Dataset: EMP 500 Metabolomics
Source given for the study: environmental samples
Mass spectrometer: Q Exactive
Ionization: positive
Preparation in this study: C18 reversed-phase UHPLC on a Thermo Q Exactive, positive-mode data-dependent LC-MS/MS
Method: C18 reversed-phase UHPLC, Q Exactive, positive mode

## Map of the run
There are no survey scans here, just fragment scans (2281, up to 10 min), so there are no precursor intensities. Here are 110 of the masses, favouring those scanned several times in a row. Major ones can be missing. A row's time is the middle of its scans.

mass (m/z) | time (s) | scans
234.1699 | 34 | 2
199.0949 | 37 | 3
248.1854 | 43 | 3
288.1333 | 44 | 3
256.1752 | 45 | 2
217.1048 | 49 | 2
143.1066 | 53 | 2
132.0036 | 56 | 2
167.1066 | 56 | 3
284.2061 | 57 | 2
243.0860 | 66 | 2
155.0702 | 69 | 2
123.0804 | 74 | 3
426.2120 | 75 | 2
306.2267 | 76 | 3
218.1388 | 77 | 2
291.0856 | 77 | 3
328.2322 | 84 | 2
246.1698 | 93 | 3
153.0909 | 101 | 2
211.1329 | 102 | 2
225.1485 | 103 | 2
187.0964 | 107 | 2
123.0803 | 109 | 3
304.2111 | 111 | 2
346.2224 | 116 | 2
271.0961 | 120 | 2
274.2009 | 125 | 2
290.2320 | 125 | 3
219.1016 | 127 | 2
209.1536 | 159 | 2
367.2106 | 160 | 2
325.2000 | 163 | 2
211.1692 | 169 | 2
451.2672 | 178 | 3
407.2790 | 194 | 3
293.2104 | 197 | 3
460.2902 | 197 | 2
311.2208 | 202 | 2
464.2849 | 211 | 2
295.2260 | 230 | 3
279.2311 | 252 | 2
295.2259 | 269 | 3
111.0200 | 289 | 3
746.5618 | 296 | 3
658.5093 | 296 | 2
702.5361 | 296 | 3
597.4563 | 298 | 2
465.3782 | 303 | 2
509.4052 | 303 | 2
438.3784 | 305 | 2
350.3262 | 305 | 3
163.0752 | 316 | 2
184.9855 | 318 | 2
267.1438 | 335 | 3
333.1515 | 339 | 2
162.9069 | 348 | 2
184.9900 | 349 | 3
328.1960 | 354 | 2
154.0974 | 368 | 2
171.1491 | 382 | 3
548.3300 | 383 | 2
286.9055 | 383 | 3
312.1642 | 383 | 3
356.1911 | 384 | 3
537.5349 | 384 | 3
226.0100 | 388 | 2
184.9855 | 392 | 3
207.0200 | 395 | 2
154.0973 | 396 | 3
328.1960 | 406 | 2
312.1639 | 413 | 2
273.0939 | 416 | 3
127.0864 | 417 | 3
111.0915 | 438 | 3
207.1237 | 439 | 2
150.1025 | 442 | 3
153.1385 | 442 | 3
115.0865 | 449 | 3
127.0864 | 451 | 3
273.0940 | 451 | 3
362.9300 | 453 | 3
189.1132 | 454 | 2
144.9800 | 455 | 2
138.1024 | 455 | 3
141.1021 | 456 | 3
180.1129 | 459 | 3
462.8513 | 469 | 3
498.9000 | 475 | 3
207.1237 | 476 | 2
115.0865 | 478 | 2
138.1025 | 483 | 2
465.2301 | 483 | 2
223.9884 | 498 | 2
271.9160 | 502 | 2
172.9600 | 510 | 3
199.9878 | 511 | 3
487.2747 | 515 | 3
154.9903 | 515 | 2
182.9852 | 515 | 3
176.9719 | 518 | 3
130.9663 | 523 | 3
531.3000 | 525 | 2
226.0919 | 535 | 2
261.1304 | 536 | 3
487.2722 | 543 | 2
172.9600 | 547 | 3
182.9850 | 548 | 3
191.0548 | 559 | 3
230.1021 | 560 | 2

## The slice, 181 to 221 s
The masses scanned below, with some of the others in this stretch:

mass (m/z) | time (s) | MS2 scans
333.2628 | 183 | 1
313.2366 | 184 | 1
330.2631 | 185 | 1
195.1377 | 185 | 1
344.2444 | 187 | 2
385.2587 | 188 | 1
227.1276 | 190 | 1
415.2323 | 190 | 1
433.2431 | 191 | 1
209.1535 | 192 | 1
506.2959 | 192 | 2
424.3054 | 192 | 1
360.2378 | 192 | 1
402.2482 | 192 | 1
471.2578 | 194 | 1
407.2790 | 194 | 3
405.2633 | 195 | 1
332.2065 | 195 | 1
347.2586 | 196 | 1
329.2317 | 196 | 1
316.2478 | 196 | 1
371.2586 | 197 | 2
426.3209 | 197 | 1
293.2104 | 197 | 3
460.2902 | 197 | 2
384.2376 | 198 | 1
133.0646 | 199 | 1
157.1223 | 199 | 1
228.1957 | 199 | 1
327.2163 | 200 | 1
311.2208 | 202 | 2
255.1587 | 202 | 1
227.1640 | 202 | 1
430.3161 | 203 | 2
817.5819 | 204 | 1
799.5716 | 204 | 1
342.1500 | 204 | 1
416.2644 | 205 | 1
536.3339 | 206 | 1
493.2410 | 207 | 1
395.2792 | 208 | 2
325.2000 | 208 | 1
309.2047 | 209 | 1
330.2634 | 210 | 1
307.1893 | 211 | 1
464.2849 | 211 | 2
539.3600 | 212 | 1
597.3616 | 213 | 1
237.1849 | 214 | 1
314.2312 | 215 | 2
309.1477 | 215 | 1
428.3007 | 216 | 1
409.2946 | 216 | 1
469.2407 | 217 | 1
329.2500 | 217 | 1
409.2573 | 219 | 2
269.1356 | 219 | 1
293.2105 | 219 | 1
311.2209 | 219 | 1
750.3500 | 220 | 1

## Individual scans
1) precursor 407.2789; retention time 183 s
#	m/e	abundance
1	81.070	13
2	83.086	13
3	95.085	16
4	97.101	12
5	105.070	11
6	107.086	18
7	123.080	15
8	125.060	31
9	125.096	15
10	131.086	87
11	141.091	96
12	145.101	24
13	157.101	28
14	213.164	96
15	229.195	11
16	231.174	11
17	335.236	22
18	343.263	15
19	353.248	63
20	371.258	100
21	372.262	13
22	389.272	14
The ion is C24H39O5+. (p = 1.00). Class: Steroids and steroid derivatives.
Fragment ions: 371.258 = C24H35O3+ (2 H2O lost) | 353.248 = C24H33O2+ (3 H2O lost) | 343.263 = C23H35O2+ (CH2O2 + H2O lost) | 335.236 = C24H31O+ | 231.174 = C16H23O+ (C8H16O4 lost) | 229.195 = C17H25+ (C7H14O5 lost) | 213.164 = C16H21+ (C8H18O5 lost) | 157.101 = C12H13+ | 145.101 = C11H13+ | 141.091 = C8H13O2+ | 131.086 = C10H11+ | 125.096 = C8H13O+ | 125.060 = C7H9O2+ | 123.080 = C8H11O+ | 107.086 = C8H11+ | 105.070 = C8H9+ | 97.101 = C7H13+ | 95.085 = C7H11+ | 83.086 = C6H11+ | 81.070 = C6H9+

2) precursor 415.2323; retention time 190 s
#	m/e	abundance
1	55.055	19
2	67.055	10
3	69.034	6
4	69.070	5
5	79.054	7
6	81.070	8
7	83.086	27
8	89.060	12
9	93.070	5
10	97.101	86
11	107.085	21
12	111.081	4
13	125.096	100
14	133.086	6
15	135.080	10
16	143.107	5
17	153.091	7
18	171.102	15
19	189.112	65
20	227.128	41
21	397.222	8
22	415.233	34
The ion is C21H35O8+. (p = 0.94).
Fragment ions: 415.233 = precursor | 397.222 = C21H33O7+ (H2O lost) | 227.128 = C12H19O4+ (C9H16O4 lost) | 189.112 = C9H17O4+ | 171.102 = C9H15O3+ | 153.091 = C9H13O2+ | 143.107 = C8H15O2+ | 135.080 = C9H11O+ | 133.086 = C6H13O3+ | 125.096 = C8H13O+ | 111.081 = C7H11O+ | 107.085 = C8H11+ | 97.101 = C7H13+ | 93.070 = C7H9+ | 89.060 = C4H9O2+ | 83.086 = C6H11+ | 81.070 = C6H9+ | 79.054 = C6H7+ | 69.070 = C5H9+ | 69.034 = C4H5O+ | 67.055 = C5H7+ | 55.055 = C4H7+

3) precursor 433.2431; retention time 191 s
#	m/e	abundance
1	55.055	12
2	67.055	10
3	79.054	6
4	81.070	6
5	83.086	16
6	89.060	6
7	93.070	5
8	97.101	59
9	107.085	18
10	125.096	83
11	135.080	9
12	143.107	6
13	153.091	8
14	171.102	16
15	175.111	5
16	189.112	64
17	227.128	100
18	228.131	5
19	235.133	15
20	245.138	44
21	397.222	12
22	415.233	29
Tentative composition C21H37O9+.
Fragment ions: 415.233 = C21H35O8+ (H2O lost) | 397.222 = C21H33O7+ (2 H2O lost) | 245.138 = C12H21O5+ (C9H16O4 lost) | 235.133 = C14H19O3+ | 227.128 = C12H19O4+ | 189.112 = C9H17O4+ | 175.111 = C12H15O+ | 171.102 = C9H15O3+ | 153.091 = C9H13O2+ | 143.107 = C8H15O2+ | 135.080 = C9H11O+ | 125.096 = C8H13O+ | 107.085 = C8H11+ | 97.101 = C7H13+ | 93.070 = C7H9+ | 89.060 = C4H9O2+ | 83.086 = C6H11+ | 81.070 = C6H9+ | 79.054 = C6H7+ | 67.055 = C5H7+ | 55.055 = C4H7+

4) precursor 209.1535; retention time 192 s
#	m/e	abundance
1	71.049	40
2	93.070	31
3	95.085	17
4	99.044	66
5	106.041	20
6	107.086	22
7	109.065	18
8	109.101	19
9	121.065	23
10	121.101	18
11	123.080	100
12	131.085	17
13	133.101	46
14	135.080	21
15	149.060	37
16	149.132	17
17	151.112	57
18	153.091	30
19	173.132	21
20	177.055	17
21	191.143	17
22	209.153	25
The ion is C13H21O2+. (p = 1.00).
Fragment ions: 209.153 = precursor | 191.143 = C13H19O+ (H2O lost) | 173.132 = C13H17+ (2 H2O lost) | 153.091 = C9H13O2+ (C4H8 lost) | 151.112 = C10H15O+ (C3H6O lost) | 149.132 = C11H17+ (C2H4O2 lost) | 135.080 = C9H11O+ (C4H10O lost) | 133.101 = C10H13+ (C3H8O2 lost) | 131.085 = C10H11+ | 123.080 = C8H11O+ (C5H10O lost) | 121.101 = C9H13+ (C4H8O2 lost) | 121.065 = C8H9O+ (C5H12O lost) | 109.101 = C8H13+ (C5H8O2 lost) | 109.065 = C7H9O+ (C6H12O lost) | 107.086 = C8H11+ (C5H10O2 lost) | 106.041 = C7H6O+• | 99.044 = C5H7O2+ (C8H14 lost) | 95.085 = C7H11+ (C6H10O2 lost) | 93.070 = C7H9+ (C6H12O2 lost) | 71.049 = C4H7O+ (C9H14O lost)

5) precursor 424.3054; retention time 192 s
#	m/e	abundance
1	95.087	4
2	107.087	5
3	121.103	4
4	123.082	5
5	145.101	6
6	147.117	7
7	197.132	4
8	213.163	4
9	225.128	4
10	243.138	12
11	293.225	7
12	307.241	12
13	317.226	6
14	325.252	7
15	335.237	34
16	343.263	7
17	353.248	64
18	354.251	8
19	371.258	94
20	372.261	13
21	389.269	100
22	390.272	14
[M+NH4]+ of C24H38O5; probably 3-alpha-7-beta-12-keto, CC(CCC(=O)O)C1CCC2C3C(O)CC4CC(O)CCC4(C)C3CC(=O)C12C or a near isomer. (p = 0.83). Class: Steroids and steroid derivatives.
Structure candidates for C24H38O5 [M+NH4]+, most likely first: 0.46 3-alpha-7-beta-12-keto, CC(CCC(=O)O)C1CCC2C3C(O)CC4CC(O)CCC4(C)C3CC(=O)C12C | 0.05 CC(CCC(=O)O)C1CCC2C3C(=O)C(O)C4CC(O)CCC4(C)C3CCC12C | 0.04 3alpha,12beta-Dihydroxy-11-oxo-5beta-cholan-24-oic Acid, CC(CCC(=O)O)C1CCC2C3CCC4CC(O)CCC4(C)C3C(=O)C(O)C12C | 0.03 CC(CCC(=O)O)C1CCC2C3OC(=O)CC4CC(O)CCC4(C)C3CCC12C | 0.03 CC(CCC(=O)O)C1CC(=O)C2C3CCC4CC(O)CCC4(C)C3CC(O)C12C | 0.39 not listed
Fragment ions: 389.269 = C24H37O4+ (H2O + NH3 lost) | 371.258 = C24H35O3+ (2 H2O + NH3 lost) | 353.248 = C24H33O2+ | 343.263 = C23H35O2+ | 335.237 = C24H31O+ | 325.252 = C23H33O+ | 307.241 = C23H31+ | 293.225 = C22H29+ | 225.128 = C16H17O+ | 213.163 = C16H21+ | 197.132 = C15H17+ | 147.117 = C11H15+ | 145.101 = C11H13+

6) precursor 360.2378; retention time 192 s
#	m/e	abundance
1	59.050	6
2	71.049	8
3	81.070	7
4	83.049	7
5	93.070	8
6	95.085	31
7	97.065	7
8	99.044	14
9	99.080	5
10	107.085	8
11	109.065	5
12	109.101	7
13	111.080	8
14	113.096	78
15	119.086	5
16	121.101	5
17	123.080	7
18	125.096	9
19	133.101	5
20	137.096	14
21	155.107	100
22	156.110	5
Ion C18H34NO6+, likely [M+NH4]+ of C18H30O6; structure open. (p = 0.96).
Fragment ions: 155.107 = C9H15O2+ | 137.096 = C9H13O+ | 133.101 = C10H13+ | 125.096 = C8H13O+ | 123.080 = C8H11O+ | 121.101 = C9H13+ | 119.086 = C9H11+ | 113.096 = C7H13O+ | 111.080 = C7H11O+ | 109.101 = C8H13+ | 109.065 = C7H9O+ | 107.085 = C8H11+ | 99.080 = C6H11O+ | 99.044 = C5H7O2+ | 97.065 = C6H9O+ | 95.085 = C7H11+ | 93.070 = C7H9+ | 83.049 = C5H7O+ | 81.070 = C6H9+ | 71.049 = C4H7O+ | 59.050 = C3H7O+

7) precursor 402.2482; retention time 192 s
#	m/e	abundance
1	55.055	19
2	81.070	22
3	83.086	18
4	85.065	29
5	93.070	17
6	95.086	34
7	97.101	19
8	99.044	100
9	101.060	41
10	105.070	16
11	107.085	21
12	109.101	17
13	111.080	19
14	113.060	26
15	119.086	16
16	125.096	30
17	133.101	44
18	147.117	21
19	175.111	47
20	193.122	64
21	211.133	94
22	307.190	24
Ion C20H36NO7+, likely [M+NH4]+ of C20H32O7; structure open. (p = 0.77).
Fragment ions: 307.190 = C18H27O4+ | 211.133 = C12H19O3+ (C8H17NO4 lost) | 193.122 = C12H17O2+ | 175.111 = C12H15O+ | 147.117 = C11H15+ | 133.101 = C10H13+ | 125.096 = C8H13O+ | 119.086 = C9H11+ | 113.060 = C6H9O2+ | 111.080 = C7H11O+ | 109.101 = C8H13+ | 107.085 = C8H11+ | 105.070 = C8H9+ | 101.060 = C5H9O2+ | 99.044 = C5H7O2+ | 97.101 = C7H13+ | 95.086 = C7H11+ | 93.070 = C7H9+ | 85.065 = C5H9O+ | 83.086 = C6H11+ | 81.070 = C6H9+ | 55.055 = C4H7+

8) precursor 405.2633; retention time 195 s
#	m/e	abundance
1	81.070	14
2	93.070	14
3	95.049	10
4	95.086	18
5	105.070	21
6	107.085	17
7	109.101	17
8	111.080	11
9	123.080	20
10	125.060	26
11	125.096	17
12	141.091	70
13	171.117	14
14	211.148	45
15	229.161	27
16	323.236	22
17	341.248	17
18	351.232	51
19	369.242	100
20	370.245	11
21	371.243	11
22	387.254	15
The ion is C24H37O5+. (p = 0.99). Class: Steroids and steroid derivatives.
Fragment ions: 387.254 = C24H35O4+ (H2O lost) | 369.242 = C24H33O3+ (2 H2O lost) | 351.232 = C24H31O2+ (3 H2O lost) | 341.248 = C23H33O2+ (CH2O2 + H2O lost) | 323.236 = C23H31O+ | 211.148 = C16H19+ (C8H18O5 lost) | 171.117 = C13H15+ | 141.091 = C8H13O2+ | 125.096 = C8H13O+ | 125.060 = C7H9O2+ | 123.080 = C8H11O+ | 111.080 = C7H11O+ | 109.101 = C8H13+ | 107.085 = C8H11+ | 105.070 = C8H9+ | 95.086 = C7H11+ | 95.049 = C6H7O+ | 93.070 = C7H9+ | 81.070 = C6H9+

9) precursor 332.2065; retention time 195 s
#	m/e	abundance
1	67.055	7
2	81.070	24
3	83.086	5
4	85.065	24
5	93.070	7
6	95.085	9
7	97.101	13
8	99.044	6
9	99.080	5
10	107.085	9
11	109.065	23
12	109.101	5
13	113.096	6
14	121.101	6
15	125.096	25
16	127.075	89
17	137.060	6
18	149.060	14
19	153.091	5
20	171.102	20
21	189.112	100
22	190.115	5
Ion C16H30NO6+, likely [M+NH4]+ of C16H26O6; structure open. (p = 0.93).
Fragment ions: 189.112 = C9H17O4+ (C7H13NO2 lost) | 171.102 = C9H15O3+ (C7H15NO3 lost) | 153.091 = C9H13O2+ (C7H17NO4 lost) | 149.060 = C9H9O2+ | 137.060 = C8H9O2+ | 127.075 = C7H11O2+ | 125.096 = C8H13O+ | 121.101 = C9H13+ | 113.096 = C7H13O+ | 109.101 = C8H13+ | 109.065 = C7H9O+ | 107.085 = C8H11+ | 99.080 = C6H11O+ | 99.044 = C5H7O2+ | 97.101 = C7H13+ | 95.085 = C7H11+ | 93.070 = C7H9+ | 85.065 = C5H9O+ | 83.086 = C6H11+ | 81.070 = C6H9+ | 67.055 = C5H7+

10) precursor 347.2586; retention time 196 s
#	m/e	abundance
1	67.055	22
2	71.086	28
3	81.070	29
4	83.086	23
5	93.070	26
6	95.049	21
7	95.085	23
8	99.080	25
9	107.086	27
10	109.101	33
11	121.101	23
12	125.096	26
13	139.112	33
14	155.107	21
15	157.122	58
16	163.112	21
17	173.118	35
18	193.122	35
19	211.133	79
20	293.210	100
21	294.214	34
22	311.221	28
Tentative composition C22H35O3+. (p = 0.78).
Fragment ions: 293.210 = C18H29O3+ (C4H6 lost) | 211.133 = C12H19O3+ (C10H16 lost) | 193.122 = C12H17O2+ (C10H18O lost) | 173.118 = C9H17O3+ (C13H18 lost) | 163.112 = C11H15O+ (C11H20O2 lost) | 157.122 = C9H17O2+ (C13H18O lost) | 155.107 = C9H15O2+ (C13H20O lost) | 139.112 = C9H15O+ | 125.096 = C8H13O+ | 121.101 = C9H13+ | 109.101 = C8H13+ | 107.086 = C8H11+ | 99.080 = C6H11O+ | 95.085 = C7H11+ | 95.049 = C6H7O+ | 93.070 = C7H9+ | 83.086 = C6H11+ | 81.070 = C6H9+ | 71.086 = C5H11+ | 67.055 = C5H7+

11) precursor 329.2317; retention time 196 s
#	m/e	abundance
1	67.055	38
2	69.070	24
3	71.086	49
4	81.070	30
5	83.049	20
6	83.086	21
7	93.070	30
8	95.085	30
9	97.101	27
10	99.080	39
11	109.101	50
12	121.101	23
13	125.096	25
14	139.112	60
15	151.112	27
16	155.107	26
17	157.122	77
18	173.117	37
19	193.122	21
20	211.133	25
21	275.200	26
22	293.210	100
Ion C18H33O5+, likely [M+H]+ of C18H32O5; structure open. (p = 0.83).
Fragment ions: 293.210 = C18H29O3+ (2 H2O lost) | 275.200 = C18H27O2+ (3 H2O lost) | 211.133 = C12H19O3+ (C6H14O2 lost) | 173.117 = C9H17O3+ (C9H16O2 lost) | 157.122 = C9H17O2+ (C9H16O3 lost) | 155.107 = C9H15O2+ (C9H18O3 lost) | 151.112 = C10H15O+ (C8H18O4 lost) | 139.112 = C9H15O+ (C9H18O4 lost) | 125.096 = C8H13O+ | 121.101 = C9H13+ | 109.101 = C8H13+ | 99.080 = C6H11O+ | 97.101 = C7H13+ | 95.085 = C7H11+ | 93.070 = C7H9+ | 83.086 = C6H11+ | 83.049 = C5H7O+ | 81.070 = C6H9+ | 71.086 = C5H11+ | 69.070 = C5H9+ | 67.055 = C5H7+

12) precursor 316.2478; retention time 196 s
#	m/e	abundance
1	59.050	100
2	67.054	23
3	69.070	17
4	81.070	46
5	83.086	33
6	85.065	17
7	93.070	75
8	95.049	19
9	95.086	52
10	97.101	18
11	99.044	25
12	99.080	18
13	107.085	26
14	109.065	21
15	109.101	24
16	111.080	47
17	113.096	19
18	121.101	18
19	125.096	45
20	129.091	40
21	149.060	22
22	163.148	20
Tentative composition C17H34NO4+. (p = 0.83).
Fragment ions: 163.148 = C12H19+ | 149.060 = C9H9O2+ | 129.091 = C7H13O2+ (C10H21NO2 lost) | 125.096 = C8H13O+ (C9H21NO3 lost) | 121.101 = C9H13+ | 113.096 = C7H13O+ | 111.080 = C7H11O+ | 109.101 = C8H13+ | 109.065 = C7H9O+ | 107.085 = C8H11+ | 99.080 = C6H11O+ | 99.044 = C5H7O2+ | 97.101 = C7H13+ | 95.086 = C7H11+ | 95.049 = C6H7O+ | 93.070 = C7H9+ | 85.065 = C5H9O+ | 83.086 = C6H11+ | 81.070 = C6H9+ | 69.070 = C5H9+ | 67.054 = C5H7+ | 59.050 = C3H7O+

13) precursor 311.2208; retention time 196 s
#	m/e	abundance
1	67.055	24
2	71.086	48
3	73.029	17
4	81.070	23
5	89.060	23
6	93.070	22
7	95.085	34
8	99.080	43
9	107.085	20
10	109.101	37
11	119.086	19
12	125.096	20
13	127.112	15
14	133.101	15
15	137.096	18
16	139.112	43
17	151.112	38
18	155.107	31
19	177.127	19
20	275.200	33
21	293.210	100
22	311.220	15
The ion is C18H31O4+. (p = 1.00).
Fragment ions: 311.220 = precursor | 293.210 = C18H29O3+ (H2O lost) | 275.200 = C18H27O2+ (2 H2O lost) | 177.127 = C12H17O+ (C6H14O3 lost) | 155.107 = C9H15O2+ (C9H16O2 lost) | 151.112 = C10H15O+ (C8H16O3 lost) | 139.112 = C9H15O+ (C9H16O3 lost) | 137.096 = C9H13O+ (C9H18O3 lost) | 133.101 = C10H13+ (C8H18O4 lost) | 127.112 = C8H15O+ (C10H16O3 lost) | 125.096 = C8H13O+ (C10H18O3 lost) | 119.086 = C9H11+ (C9H20O4 lost) | 109.101 = C8H13+ | 107.085 = C8H11+ | 99.080 = C6H11O+ | 95.085 = C7H11+ | 93.070 = C7H9+ | 81.070 = C6H9+ | 73.029 = C3H5O2+ | 71.086 = C5H11+ | 67.055 = C5H7+

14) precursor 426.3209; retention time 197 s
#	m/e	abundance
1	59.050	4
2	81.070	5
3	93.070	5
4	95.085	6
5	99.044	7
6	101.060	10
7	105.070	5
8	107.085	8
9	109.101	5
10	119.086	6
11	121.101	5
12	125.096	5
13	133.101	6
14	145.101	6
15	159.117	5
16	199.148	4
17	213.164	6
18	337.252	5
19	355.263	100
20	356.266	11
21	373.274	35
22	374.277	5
[M+NH4]+ of C24H40O5. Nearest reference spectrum cholic acid, C1(C(C)CCC(=O)O)CCC2C3C(O)CC4CC(O)CCC4(C)C3CC(O)C12C; the fit is partial, so an isomer is as likely. Compound class: Lipids and lipid-like molecules / Steroids and steroid derivatives.
Fragment ions: 373.274 = C24H37O3+ (2 H2O + NH3 lost) | 355.263 = C24H35O2+ | 337.252 = C24H33O+ | 213.164 = C16H21+ | 199.148 = C15H19+ | 159.117 = C12H15+ | 145.101 = C11H13+ | 133.101 = C10H13+ | 121.101 = C9H13+ | 119.086 = C9H11+ | 109.101 = C8H13+ | 107.085 = C8H11+ | 105.070 = C8H9+ | 101.060 = C5H9O2+ | 95.085 = C7H11+ | 93.070 = C7H9+ | 81.070 = C6H9+

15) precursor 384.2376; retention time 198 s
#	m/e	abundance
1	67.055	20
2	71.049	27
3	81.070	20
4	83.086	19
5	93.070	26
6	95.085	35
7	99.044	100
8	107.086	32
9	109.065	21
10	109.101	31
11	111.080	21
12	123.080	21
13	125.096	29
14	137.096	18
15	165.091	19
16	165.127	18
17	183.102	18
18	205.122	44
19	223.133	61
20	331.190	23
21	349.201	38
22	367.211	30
Ion C20H34NO6+, likely [M+NH4]+ of C20H30O6; structure open. (p = 0.94).
Fragment ions: 367.211 = C20H31O6+ (NH3 lost) | 349.201 = C20H29O5+ (H2O + NH3 lost) | 331.190 = C20H27O4+ (2 H2O + NH3 lost) | 223.133 = C13H19O3+ (C7H15NO3 lost) | 205.122 = C13H17O2+ (C7H17NO4 lost) | 183.102 = C10H15O3+ | 165.127 = C11H17O+ | 165.091 = C10H13O2+ | 137.096 = C9H13O+ | 125.096 = C8H13O+ | 123.080 = C8H11O+ | 111.080 = C7H11O+ | 109.101 = C8H13+ | 109.065 = C7H9O+ | 107.086 = C8H11+ | 99.044 = C5H7O2+ | 95.085 = C7H11+ | 93.070 = C7H9+ | 83.086 = C6H11+ | 81.070 = C6H9+ | 71.049 = C4H7O+ | 67.055 = C5H7+

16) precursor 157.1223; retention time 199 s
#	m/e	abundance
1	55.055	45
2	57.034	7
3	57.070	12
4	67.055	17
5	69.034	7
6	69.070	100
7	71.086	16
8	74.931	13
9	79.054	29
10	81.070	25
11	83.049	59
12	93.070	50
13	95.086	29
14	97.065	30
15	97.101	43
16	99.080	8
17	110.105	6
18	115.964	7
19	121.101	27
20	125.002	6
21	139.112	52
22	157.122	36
The ion is C9H17O2+. (p = 1.00).
Fragment ions: 157.122 = precursor | 139.112 = C9H15O+ (H2O lost) | 121.101 = C9H13+ (2 H2O lost) | 99.080 = C6H11O+ (C3H6O lost) | 97.101 = C7H13+ (C2H4O2 lost) | 97.065 = C6H9O+ (C3H8O lost) | 95.086 = C7H11+ (C2H6O2 lost) | 93.070 = C7H9+ | 83.049 = C5H7O+ (C4H10O lost) | 81.070 = C6H9+ (C3H8O2 lost) | 79.054 = C6H7+ | 71.086 = C5H11+ (C4H6O2 lost) | 69.070 = C5H9+ (C4H8O2 lost) | 69.034 = C4H5O+ (C5H12O lost) | 67.055 = C5H7+ (C4H10O2 lost) | 57.070 = C4H9+ (C5H8O2 lost) | 57.034 = C3H5O+ (C6H12O lost) | 55.055 = C4H7+ (C5H10O2 lost)

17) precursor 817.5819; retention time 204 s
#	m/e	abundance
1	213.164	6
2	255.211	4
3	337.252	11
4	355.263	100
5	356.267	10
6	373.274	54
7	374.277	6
The ion is C48H81O10+. (p = 1.00). Class: Steroids and steroid derivatives.
Fragment ions: 373.274 = C24H37O3+ | 355.263 = C24H35O2+ | 337.252 = C24H33O+ | 255.211 = C19H27+ | 213.164 = C16H21+

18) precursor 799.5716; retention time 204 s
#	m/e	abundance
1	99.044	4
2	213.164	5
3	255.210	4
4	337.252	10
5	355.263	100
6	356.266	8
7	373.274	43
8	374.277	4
The ion is C48H79O9+. Another ion of the same compound would help confirm this. (p = 0.94).
Fragment ions: 373.274 = C24H37O3+ | 355.263 = C24H35O2+ | 337.252 = C24H33O+ | 255.210 = C19H27+ | 213.164 = C16H21+ | 99.044 = C5H7O2+

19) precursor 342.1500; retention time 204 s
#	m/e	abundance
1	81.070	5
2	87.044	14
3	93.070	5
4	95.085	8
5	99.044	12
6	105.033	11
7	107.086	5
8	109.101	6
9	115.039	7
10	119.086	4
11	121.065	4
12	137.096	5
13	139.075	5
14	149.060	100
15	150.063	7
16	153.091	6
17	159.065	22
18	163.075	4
Candidate ion formulas, none certain: C11H24N3O9+ 0.32. Fragments with one fitting formula: 115.039 C5H7O3+, 109.101 C8H13+, 107.086 C8H11+, 99.044 C5H7O2+, 95.085 C7H11+, 87.044 C4H7O2+, 81.070 C6H9+.

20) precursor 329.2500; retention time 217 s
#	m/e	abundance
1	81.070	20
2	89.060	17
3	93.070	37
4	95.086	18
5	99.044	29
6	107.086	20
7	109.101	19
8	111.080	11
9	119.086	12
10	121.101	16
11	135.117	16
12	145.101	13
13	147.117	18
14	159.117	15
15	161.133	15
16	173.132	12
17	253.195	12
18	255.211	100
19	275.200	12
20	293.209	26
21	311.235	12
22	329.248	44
Fragments with one fitting formula: 121.101 C9H13+, 119.086 C9H11+, 111.080 C7H11O+, 109.101 C8H13+, 107.086 C8H11+, 99.044 C5H7O2+, 95.086 C7H11+, 93.070 C7H9+, 89.060 C4H9O2+, 81.070 C6H9+. Possible markers: 89.060 (polyethylene glycol unit).

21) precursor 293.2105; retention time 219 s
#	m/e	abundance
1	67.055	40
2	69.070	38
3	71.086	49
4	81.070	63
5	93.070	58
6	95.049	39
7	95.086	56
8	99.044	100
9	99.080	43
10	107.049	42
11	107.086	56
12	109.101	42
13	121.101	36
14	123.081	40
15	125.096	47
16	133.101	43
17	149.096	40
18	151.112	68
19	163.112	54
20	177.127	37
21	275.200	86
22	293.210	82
The ion is C18H29O3+. (p = 0.99).
Fragment ions: 293.210 = precursor | 275.200 = C18H27O2+ (H2O lost) | 177.127 = C12H17O+ (C6H12O2 lost) | 163.112 = C11H15O+ (C7H14O2 lost) | 151.112 = C10H15O+ (C8H14O2 lost) | 149.096 = C10H13O+ (C8H16O2 lost) | 133.101 = C10H13+ (C8H16O3 lost) | 125.096 = C8H13O+ (C10H16O2 lost) | 123.081 = C8H11O+ (C10H18O2 lost) | 121.101 = C9H13+ (C9H16O3 lost) | 109.101 = C8H13+ (C10H16O3 lost) | 107.086 = C8H11+ (C10H18O3 lost) | 107.049 = C7H7O+ (C11H22O2 lost) | 99.080 = C6H11O+ (C12H18O2 lost) | 99.044 = C5H7O2+ (C13H22O lost) | 95.086 = C7H11+ (C11H18O3 lost) | 95.049 = C6H7O+ (C12H22O2 lost) | 93.070 = C7H9+ | 81.070 = C6H9+ | 71.086 = C5H11+ | 69.070 = C5H9+ | 67.055 = C5H7+

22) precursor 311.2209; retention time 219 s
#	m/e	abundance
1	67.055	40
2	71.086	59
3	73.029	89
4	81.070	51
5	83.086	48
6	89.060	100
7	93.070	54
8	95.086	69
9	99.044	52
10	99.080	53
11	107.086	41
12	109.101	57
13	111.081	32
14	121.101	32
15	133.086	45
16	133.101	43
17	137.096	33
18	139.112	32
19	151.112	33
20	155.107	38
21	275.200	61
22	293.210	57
The ion is C18H31O4+. (p = 0.99).
Fragment ions: 293.210 = C18H29O3+ (H2O lost) | 275.200 = C18H27O2+ (2 H2O lost) | 155.107 = C9H15O2+ (C9H16O2 lost) | 151.112 = C10H15O+ (C8H16O3 lost) | 139.112 = C9H15O+ (C9H16O3 lost) | 137.096 = C9H13O+ (C9H18O3 lost) | 133.101 = C10H13+ (C8H18O4 lost) | 121.101 = C9H13+ (C9H18O4 lost) | 111.081 = C7H11O+ | 109.101 = C8H13+ | 107.086 = C8H11+ | 99.080 = C6H11O+ | 99.044 = C5H7O2+ | 95.086 = C7H11+ | 93.070 = C7H9+ | 83.086 = C6H11+ | 81.070 = C6H9+ | 73.029 = C3H5O2+ | 71.086 = C5H11+ | 67.055 = C5H7+

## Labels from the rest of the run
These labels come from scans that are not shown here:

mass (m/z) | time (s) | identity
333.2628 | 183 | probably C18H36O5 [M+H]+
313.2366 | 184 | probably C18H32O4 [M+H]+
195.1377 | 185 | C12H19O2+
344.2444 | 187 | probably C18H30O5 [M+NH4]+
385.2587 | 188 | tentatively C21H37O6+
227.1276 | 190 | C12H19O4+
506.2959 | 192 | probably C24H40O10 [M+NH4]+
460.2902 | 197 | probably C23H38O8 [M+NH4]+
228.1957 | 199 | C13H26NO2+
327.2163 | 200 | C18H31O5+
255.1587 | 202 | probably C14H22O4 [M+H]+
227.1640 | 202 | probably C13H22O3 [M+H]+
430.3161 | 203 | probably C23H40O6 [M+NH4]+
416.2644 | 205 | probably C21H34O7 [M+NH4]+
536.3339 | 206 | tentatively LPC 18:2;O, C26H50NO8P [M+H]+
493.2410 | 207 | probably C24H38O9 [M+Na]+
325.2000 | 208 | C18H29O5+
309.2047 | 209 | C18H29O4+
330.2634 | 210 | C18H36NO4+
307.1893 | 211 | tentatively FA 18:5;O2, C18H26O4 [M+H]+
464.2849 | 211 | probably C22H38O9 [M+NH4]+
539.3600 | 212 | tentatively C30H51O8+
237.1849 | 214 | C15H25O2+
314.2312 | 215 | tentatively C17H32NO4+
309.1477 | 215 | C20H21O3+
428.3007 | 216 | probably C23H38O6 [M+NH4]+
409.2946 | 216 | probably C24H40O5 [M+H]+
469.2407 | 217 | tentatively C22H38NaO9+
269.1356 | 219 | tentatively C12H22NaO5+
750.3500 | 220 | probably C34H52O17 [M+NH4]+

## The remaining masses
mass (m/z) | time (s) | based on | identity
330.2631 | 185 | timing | probably [M+NH4]+ of the molecule that gives 313.2366 (C18H32O4)
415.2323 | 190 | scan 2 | C21H35O8+
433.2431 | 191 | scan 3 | tentatively C21H37O9+
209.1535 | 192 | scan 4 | C13H21O2+
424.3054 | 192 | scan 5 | likely 3-alpha-7-beta-12-keto or an isomer, C24H38O5 [M+NH4]+
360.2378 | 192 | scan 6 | probably C18H30O6 [M+NH4]+
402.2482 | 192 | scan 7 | probably C20H32O7 [M+NH4]+
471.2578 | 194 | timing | probably [M+H-H2O]+ of the molecule that gives 506.2959 (C24H40O10)
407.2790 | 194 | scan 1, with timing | probably [M+H]+ of the molecule that gives 424.3054 (likely 3-alpha-7-beta-12-keto or an isomer)
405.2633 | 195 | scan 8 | C24H37O5+
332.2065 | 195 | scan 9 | probably C16H26O6 [M+NH4]+
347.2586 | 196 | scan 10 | tentatively C22H35O3+
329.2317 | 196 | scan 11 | probably C18H32O5 [M+H]+
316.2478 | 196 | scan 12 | tentatively C17H34NO4+
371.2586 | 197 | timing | probably [M+H-2H2O]+ of the molecule that gives 424.3054 (likely 3-alpha-7-beta-12-keto or an isomer)
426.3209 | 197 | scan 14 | tentatively cholic acid or an isomer, C24H40O5 [M+NH4]+
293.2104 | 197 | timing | probably [M+H-2H2O]+ of the molecule that gives 329.2317 (C18H32O5)
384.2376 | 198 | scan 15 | probably C20H30O6 [M+NH4]+
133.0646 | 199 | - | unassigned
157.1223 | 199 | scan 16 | C9H17O2+
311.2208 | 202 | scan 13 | C18H31O4+
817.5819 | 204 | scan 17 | C48H81O10+
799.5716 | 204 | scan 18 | probably C48H79O9+
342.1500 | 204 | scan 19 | unassigned
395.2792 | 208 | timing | probably [M+H-H2O]+ of the molecule that gives 430.3161 (C23H40O6)
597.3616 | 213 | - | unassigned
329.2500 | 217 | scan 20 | unassigned
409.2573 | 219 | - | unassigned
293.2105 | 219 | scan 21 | C18H29O3+
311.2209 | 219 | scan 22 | C18H31O4+

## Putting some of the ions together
- At 184 s, 2 masses probably come from one molecule, C18H32O4: 313.2366 [M+H]+ and 330.2631 [M+NH4]+.
- At 192 s, 2 masses probably come from one molecule, C24H40O10: 506.2959 [M+NH4]+ and 471.2578 [M+H-H2O]+.
- At 192 s, 3 masses probably come from one molecule, likely 3-alpha-7-beta-12-keto or an isomer (C24H38O5): 424.3054 [M+NH4]+, 407.2790 [M+H]+ and 371.2586 [M+H-2H2O]+.
- At 196 s, 2 masses probably come from one molecule, C18H32O5: 329.2317 [M+H]+ and 293.2104 [M+H-2H2O]+.
- At 203 s, 2 masses probably come from one molecule, C23H40O6: 430.3161 [M+NH4]+ and 395.2792 [M+H-H2O]+.